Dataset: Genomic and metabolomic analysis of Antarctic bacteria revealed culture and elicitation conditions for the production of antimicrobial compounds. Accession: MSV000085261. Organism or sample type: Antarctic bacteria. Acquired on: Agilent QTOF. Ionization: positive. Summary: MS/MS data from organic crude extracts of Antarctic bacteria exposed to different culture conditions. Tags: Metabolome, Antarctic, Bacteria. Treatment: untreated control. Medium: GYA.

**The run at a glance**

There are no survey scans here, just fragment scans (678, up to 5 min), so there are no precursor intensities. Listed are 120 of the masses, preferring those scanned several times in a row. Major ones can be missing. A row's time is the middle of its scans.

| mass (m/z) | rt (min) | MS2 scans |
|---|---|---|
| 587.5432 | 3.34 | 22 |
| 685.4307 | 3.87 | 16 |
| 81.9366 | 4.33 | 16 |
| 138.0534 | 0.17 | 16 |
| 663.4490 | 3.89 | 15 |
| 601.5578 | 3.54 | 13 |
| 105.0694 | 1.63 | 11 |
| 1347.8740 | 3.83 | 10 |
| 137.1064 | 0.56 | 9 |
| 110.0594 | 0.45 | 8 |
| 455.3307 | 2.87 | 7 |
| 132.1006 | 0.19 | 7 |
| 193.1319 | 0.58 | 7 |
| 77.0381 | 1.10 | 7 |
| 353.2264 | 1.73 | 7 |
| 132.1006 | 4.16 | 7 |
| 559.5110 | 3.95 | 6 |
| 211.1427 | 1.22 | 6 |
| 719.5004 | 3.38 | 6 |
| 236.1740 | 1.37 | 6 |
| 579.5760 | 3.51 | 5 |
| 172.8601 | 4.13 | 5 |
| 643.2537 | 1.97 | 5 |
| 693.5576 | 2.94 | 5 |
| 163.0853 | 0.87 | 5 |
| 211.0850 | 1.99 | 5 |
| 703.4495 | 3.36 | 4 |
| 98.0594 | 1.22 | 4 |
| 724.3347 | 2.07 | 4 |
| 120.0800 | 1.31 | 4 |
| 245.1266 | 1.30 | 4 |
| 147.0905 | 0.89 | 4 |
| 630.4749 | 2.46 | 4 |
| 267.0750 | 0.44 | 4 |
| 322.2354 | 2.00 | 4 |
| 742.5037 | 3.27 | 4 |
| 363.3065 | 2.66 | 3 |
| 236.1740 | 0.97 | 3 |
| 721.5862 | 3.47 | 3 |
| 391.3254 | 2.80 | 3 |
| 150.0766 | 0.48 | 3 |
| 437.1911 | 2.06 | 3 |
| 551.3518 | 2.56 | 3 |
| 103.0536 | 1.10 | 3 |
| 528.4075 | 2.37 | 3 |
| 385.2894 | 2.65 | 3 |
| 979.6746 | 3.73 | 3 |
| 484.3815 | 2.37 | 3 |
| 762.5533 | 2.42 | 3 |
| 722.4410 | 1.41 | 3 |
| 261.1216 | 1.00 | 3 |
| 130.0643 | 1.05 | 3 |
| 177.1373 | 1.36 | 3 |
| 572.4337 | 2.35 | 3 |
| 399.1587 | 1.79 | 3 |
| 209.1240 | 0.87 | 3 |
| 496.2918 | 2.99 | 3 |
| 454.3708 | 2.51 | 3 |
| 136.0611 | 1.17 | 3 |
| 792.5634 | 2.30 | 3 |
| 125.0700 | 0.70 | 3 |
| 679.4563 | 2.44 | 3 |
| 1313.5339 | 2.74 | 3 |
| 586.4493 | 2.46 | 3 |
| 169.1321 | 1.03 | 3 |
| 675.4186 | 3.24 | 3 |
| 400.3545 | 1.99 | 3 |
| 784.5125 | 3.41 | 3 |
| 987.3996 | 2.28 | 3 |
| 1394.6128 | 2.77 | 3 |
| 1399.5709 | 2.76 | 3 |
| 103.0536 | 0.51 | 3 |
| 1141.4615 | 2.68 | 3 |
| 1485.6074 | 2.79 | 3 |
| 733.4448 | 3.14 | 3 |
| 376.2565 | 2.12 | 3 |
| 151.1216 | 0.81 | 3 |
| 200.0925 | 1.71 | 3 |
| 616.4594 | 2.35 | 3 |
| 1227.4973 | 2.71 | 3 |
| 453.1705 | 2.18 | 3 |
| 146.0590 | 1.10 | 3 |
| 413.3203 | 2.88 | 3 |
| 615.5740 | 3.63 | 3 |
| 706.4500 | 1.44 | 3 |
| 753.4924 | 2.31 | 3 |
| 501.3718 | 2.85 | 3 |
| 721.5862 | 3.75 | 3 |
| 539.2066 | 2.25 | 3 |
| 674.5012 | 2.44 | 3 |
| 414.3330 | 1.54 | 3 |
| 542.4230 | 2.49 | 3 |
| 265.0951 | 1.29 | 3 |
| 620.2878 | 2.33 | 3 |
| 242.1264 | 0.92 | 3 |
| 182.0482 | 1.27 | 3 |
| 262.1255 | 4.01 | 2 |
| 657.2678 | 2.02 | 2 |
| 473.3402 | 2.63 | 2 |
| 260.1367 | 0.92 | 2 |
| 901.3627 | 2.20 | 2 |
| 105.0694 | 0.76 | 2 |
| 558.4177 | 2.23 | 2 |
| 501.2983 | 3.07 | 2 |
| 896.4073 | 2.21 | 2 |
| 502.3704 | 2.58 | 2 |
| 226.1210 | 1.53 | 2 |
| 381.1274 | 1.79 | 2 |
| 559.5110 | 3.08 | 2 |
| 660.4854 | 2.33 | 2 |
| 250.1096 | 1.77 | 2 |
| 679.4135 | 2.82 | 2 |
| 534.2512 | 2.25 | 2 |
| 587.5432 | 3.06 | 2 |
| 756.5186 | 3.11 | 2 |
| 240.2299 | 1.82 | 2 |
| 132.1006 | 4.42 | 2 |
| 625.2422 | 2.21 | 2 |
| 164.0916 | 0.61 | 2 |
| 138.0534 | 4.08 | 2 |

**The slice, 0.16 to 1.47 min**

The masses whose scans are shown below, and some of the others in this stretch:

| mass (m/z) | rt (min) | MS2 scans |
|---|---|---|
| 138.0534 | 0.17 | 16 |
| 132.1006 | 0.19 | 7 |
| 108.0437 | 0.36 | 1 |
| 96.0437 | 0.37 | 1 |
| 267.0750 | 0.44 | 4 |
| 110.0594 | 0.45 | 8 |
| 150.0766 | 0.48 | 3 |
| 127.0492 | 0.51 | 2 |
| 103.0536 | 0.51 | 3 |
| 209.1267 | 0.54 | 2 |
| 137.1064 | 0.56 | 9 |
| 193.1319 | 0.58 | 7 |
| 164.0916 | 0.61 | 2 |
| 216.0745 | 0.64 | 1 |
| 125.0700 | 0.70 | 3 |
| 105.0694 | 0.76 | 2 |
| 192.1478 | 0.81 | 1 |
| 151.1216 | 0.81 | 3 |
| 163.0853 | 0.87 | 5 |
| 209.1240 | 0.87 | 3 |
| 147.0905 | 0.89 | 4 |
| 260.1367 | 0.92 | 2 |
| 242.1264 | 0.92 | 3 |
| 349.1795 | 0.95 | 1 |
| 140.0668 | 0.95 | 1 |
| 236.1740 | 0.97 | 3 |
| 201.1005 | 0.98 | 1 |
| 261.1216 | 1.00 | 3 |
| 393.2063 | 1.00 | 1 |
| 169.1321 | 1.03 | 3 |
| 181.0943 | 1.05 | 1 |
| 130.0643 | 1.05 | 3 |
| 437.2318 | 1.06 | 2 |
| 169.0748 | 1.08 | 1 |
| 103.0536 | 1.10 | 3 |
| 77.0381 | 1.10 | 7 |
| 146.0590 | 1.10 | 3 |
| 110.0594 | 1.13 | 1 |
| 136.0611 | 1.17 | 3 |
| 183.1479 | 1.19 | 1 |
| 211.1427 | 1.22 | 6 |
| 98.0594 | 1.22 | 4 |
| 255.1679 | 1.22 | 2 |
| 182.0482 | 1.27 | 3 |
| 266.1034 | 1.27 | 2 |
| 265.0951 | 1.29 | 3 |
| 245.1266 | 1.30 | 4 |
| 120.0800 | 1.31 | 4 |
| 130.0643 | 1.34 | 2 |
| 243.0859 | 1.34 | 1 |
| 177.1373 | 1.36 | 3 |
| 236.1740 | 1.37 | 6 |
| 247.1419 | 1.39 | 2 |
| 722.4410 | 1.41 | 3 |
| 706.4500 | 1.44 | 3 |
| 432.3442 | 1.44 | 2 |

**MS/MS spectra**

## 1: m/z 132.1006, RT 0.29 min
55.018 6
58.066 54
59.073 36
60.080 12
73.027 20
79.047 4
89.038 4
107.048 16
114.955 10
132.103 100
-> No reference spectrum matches. Tentative formulas, best first: C6H14NO2+, score 0.39. Neutral losses: C3H9N to 73.027. By mass alone: 73.027 C3H5O2+, 60.080 C3H10N+, 58.066 C3H8N+.

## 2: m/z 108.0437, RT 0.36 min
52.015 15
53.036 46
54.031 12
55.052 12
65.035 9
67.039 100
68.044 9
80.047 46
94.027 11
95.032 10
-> Ion formula C6H6NO+; adduct and structure open. A better scan would help confirm this. Much of the strong signal is not assigned to this ion.

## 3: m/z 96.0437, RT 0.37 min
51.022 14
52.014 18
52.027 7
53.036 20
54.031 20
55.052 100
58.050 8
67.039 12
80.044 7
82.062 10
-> Best ion formula, uncertain: C5H6NO+. Much of the strong signal is not assigned to this ion.

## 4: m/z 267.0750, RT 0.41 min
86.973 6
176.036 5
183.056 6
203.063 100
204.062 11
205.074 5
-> Best ion formula, uncertain: C10H16N2NaO3S+. A better scan would help confirm this.
Candidates for C10H16N2O3S [M+Na]+, with the chance of each:
0.26 Cyclo(L-Pro-OMet), C[S+]([O-])CCC1NC(=O)C2CCCN2C1=O
0.74 not listed
Peaks:
204.062: C9H11NNaO3+
203.063: C9H12N2NaS+
183.056: C6H12N2NaOS+

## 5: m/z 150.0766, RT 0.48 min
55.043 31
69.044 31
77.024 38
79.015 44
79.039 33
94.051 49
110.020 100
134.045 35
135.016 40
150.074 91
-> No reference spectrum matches. No confident formula. By mass alone: 69.044 C3H5N2+.

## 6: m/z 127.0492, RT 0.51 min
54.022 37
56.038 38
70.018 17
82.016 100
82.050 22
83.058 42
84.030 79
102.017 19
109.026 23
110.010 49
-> Likely formula C5H6N2O2 ([M+H]+, ion C5H7N2O2+).
Candidates for C5H6N2O2 [M+H]+, with the chance of each:
0.19 1-Imidazoleacetic acid, O=C(O)Cn1ccnc1
0.81 not listed

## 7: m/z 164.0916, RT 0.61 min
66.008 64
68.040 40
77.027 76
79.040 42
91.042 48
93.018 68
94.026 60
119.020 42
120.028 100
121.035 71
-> Ion formula C7H10N5+; adduct and structure open. A better scan would help confirm this. Much of the strong signal is not assigned to this ion.

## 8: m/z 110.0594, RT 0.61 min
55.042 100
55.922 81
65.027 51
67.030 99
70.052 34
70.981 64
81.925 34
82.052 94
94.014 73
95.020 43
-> Ion formula C6H8NO+; adduct and structure open. A better scan would help confirm this.

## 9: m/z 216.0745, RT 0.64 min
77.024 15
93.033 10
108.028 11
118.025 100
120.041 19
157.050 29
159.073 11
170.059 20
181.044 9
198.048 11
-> Best ion formula, uncertain: C11H10N3O2+. A better scan would help confirm this. Much of the strong signal is not assigned to this ion.

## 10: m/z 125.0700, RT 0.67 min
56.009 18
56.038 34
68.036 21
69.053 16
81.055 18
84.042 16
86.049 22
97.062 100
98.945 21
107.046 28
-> Ion formula C6H9N2O+; adduct and structure open. A better scan would help confirm this.

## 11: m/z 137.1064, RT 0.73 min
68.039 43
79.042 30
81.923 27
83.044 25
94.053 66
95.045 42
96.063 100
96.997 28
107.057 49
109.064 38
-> Best ion formula, uncertain: C8H13N2+.

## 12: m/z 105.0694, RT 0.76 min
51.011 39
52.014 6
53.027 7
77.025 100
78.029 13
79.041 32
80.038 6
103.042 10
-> Best ion formula, uncertain: C8H9+. A better scan would help confirm this. Much of the strong signal is not assigned to this ion.

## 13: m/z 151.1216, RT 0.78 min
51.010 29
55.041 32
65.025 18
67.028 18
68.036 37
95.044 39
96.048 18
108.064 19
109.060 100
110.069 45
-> Best ion formula, uncertain: C9H15N2+. A better scan would help confirm this. Much of the strong signal is not assigned to this ion.

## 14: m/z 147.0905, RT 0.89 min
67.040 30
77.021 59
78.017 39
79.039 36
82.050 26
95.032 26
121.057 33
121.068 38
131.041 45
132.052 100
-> Best ion formula, uncertain: C9H11N2+. A better scan would help confirm this. Much of the strong signal is not assigned to this ion.

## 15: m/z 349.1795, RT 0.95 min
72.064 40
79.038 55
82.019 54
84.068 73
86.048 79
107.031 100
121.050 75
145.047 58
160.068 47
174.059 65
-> Best ion formula, uncertain: C14H30NaO8+. Another ion of the same compound would help confirm this. Much of the strong signal is not assigned to this ion.

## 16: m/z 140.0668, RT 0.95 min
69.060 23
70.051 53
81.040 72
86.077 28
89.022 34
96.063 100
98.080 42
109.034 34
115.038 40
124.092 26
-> Best ion formula, uncertain: C5H11NNaO2+. A better scan would help confirm this. Much of the strong signal is not assigned to this ion.

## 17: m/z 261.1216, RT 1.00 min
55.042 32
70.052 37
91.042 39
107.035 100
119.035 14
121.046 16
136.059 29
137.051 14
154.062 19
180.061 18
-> [M+H]+ of C14H16N2O3; a weak lead is cyclo(tyrosyl-prolyl), O=C1NC(Cc2ccc(O)cc2)C(=O)N2CCCC12 or something close to it. A better scan would help confirm this.

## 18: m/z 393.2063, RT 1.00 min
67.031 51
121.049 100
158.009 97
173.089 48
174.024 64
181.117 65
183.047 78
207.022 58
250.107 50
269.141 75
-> Ion formula C16H34NaO9+; adduct and structure open. Another ion of the same compound would help confirm this. Much of the strong signal is not assigned to this ion.

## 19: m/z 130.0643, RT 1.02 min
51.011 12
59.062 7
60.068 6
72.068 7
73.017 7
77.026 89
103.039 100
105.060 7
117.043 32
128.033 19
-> Ion formula C9H8N+; adduct and structure open. A better scan would help confirm this.

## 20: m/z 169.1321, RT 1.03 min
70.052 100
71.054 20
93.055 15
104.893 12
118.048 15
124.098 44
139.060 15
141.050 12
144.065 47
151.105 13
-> Ion formula C9H17N2O+; adduct and structure open. A better scan would help confirm this. Much of the strong signal is not assigned to this ion.

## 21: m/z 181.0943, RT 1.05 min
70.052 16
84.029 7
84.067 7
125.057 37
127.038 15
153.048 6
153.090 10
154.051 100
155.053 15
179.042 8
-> Best ion formula, uncertain: C7H14N2NaO2+. Another ion of the same compound would help confirm this.

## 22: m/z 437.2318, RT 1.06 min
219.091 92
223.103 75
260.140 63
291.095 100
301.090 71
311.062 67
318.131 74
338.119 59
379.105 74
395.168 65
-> Ion formula C18H38NaO10+; adduct and structure open. Another ion of the same compound would help confirm this.

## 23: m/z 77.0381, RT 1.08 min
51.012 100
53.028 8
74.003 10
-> Best ion formula, uncertain: C6H5+. May be an in-source fragment. Much of the strong signal is not assigned to this ion.

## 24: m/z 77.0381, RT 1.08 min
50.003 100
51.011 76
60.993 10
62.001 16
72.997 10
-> Best ion formula, uncertain: C6H5+. May be an in-source fragment. Much of the strong signal is not assigned to this ion.

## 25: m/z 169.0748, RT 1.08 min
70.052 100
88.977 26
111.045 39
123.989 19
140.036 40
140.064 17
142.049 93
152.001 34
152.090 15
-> Ion formula C11H9N2+; adduct and structure open. A better scan would help confirm this.

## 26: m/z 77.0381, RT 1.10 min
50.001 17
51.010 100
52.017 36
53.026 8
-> Best ion formula, uncertain: C6H5+. May be an in-source fragment. Much of the strong signal is not assigned to this ion.

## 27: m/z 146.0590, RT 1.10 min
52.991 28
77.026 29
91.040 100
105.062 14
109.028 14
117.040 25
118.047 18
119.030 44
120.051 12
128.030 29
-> Best ion formula, uncertain: C9H8NO+. A better scan would help confirm this.

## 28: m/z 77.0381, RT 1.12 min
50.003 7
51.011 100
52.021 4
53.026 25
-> Best ion formula, uncertain: C6H5+. A better scan would help confirm this. Much of the strong signal is not assigned to this ion.

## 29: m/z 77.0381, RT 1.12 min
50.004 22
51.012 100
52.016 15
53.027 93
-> Best ion formula, uncertain: C6H5+. A better scan would help confirm this. Much of the strong signal is not assigned to this ion.

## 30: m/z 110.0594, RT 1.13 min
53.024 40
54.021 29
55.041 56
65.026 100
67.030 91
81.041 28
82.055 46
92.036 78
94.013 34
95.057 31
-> Ion formula C6H8NO+; adduct and structure open. A better scan would help confirm this.

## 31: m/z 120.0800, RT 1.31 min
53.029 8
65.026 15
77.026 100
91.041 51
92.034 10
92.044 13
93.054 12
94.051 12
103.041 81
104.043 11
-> Best ion formula, uncertain: C8H10N+. A better scan would help confirm this.

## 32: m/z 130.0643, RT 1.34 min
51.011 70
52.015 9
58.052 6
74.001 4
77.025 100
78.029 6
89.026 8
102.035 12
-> Ion formula C9H8N+; adduct and structure open. A better scan would help confirm this.
Peaks:
102.035: C7H4N+

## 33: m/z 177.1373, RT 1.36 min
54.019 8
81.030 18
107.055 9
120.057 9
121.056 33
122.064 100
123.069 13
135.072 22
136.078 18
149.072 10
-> Best ion formula, uncertain: C11H17N2+. Much of the strong signal is not assigned to this ion.

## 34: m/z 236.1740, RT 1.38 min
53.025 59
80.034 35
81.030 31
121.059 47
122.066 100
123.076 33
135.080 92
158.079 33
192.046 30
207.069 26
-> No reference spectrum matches. No confident formula.

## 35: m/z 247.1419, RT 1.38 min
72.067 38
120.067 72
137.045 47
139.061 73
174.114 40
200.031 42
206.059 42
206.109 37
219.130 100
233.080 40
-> Best ion formula, uncertain: C14H19N2O2+. A better scan would help confirm this.

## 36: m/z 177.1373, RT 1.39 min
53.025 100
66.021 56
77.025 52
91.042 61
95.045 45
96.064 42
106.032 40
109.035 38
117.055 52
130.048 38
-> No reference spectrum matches. Tentative formulas, best first: C11H17N2+, score 0.13.

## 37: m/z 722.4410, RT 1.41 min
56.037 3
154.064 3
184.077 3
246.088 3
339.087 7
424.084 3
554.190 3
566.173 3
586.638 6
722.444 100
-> Best ion formula, uncertain: C39H64NO11+. A better scan would help confirm this.

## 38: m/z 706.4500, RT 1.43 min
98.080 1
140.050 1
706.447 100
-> Likely beta-Chaconine, CC1CCC2C(C)C3C(CC4C5CC=C6CC(OC7OC(CO)C(O)C(O)C7OC7OC(C)C(O)C(O)C7O)CCC6(C)C5CCC43C)N2C1 or a close isomer (C39H63NO10, [M+H]+). A better scan would help confirm this.
Candidates for C39H63NO10 [M+H]+, with the chance of each:
0.13 beta-Chaconine, CC1CCC2C(C)C3C(CC4C5CC=C6CC(OC7OC(CO)C(O)C(O)C7OC7OC(C)C(O)C(O)C7O)CCC6(C)C5CCC43C)N2C1
0.06 CC1CCC(C(C)C2(C)CCC3C2=CCC2C3CC=C3CC(OC4OC(CO)C(O)C(O)C4OC4OC(C)C(O)C(O)C4O)CCC32C)NC1
0.05 beta2-Chaconine, CC1CCC2C(C)C3C(CC4C5CC=C6CC(OC7OC(CO)C(OC8OC(C)C(O)C(O)C8O)C(O)C7O)CCC6(C)C5CCC43C)N2C1
0.03 CC1CCC2C(C)C3C(CC4C5CC=C6CC(OC7OC(COC8OC(C)C(O)C(O)C8O)C(O)C(O)C7O)CCC6(C)C5CCC43C)N2C1 (in silico)
0.73 not listed
Peaks:
706.447: precursor
140.050: C10H6N+

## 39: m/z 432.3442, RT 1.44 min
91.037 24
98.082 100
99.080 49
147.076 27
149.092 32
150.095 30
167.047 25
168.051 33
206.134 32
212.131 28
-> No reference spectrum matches. No confident formula. By mass alone: 91.037 C3H7O3+.

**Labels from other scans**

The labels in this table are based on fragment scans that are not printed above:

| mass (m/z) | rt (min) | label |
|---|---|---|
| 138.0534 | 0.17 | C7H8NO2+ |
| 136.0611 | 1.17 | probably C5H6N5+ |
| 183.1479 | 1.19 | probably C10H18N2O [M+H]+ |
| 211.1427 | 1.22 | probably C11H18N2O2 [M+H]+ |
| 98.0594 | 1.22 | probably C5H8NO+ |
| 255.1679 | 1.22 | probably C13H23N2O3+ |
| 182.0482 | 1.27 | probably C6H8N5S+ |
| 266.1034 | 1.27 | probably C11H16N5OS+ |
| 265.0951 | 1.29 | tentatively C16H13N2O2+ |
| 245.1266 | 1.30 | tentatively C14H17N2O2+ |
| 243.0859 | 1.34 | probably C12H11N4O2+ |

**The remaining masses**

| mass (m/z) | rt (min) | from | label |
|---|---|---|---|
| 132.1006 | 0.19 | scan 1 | unassigned |
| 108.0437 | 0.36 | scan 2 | probably C6H6NO+ (the spectrum may be mixed) |
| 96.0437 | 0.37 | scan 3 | tentatively C5H6NO+ (the spectrum may be mixed) |
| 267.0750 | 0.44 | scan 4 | tentatively C10H16N2NaO3S+ |
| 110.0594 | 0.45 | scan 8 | probably C6H8NO+ |
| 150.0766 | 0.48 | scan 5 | unassigned |
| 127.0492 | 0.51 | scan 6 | probably C5H6N2O2 [M+H]+ |
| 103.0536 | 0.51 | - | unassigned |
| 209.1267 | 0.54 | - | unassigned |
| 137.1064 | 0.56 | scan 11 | tentatively C8H13N2+ |
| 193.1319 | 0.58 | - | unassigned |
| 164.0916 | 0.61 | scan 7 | probably C7H10N5+ (the spectrum may be mixed) |
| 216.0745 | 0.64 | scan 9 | tentatively C11H10N3O2+ (the spectrum may be mixed) |
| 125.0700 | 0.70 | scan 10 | probably C6H9N2O+ |
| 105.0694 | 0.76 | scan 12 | tentatively C8H9+ (the spectrum may be mixed) |
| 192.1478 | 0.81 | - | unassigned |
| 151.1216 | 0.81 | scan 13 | tentatively C9H15N2+ (the spectrum may be mixed) |
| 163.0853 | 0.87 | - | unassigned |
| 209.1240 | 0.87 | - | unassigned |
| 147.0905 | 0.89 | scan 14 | tentatively C9H11N2+ (the spectrum may be mixed) |
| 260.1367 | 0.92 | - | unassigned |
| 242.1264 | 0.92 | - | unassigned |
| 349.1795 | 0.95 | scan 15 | tentatively C14H30NaO8+ (the spectrum may be mixed) |
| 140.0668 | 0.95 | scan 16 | tentatively C5H11NNaO2+ (the spectrum may be mixed) |
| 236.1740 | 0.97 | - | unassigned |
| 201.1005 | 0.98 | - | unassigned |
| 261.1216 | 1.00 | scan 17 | tentatively cyclo(tyrosyl-prolyl) or an isomer, C14H16N2O3 [M+H]+ |
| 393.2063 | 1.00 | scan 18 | probably C16H34NaO9+ (the spectrum may be mixed) |
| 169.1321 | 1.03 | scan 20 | probably C9H17N2O+ (the spectrum may be mixed) |
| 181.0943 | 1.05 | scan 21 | tentatively C7H14N2NaO2+ |
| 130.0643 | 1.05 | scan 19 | probably C9H8N+ |
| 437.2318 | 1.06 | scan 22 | probably C18H38NaO10+ |
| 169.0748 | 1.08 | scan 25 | probably C11H9N2+ |
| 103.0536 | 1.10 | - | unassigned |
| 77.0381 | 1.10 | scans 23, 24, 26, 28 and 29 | tentatively C6H5+ (the spectrum may be mixed) |
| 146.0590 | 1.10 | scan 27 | tentatively C9H8NO+ |
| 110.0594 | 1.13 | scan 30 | probably C6H8NO+ |
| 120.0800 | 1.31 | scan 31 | tentatively C8H10N+ |
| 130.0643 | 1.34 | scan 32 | probably C9H8N+ |
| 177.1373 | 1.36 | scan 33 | tentatively C11H17N2+ (the spectrum may be mixed) |
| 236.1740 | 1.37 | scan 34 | unassigned |
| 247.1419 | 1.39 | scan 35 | tentatively C14H19N2O2+ |
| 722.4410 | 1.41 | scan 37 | tentatively C39H64NO11+ |
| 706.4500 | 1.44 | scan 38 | likely beta-Chaconine or an isomer, C39H63NO10 [M+H]+ |
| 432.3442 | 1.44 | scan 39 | unassigned |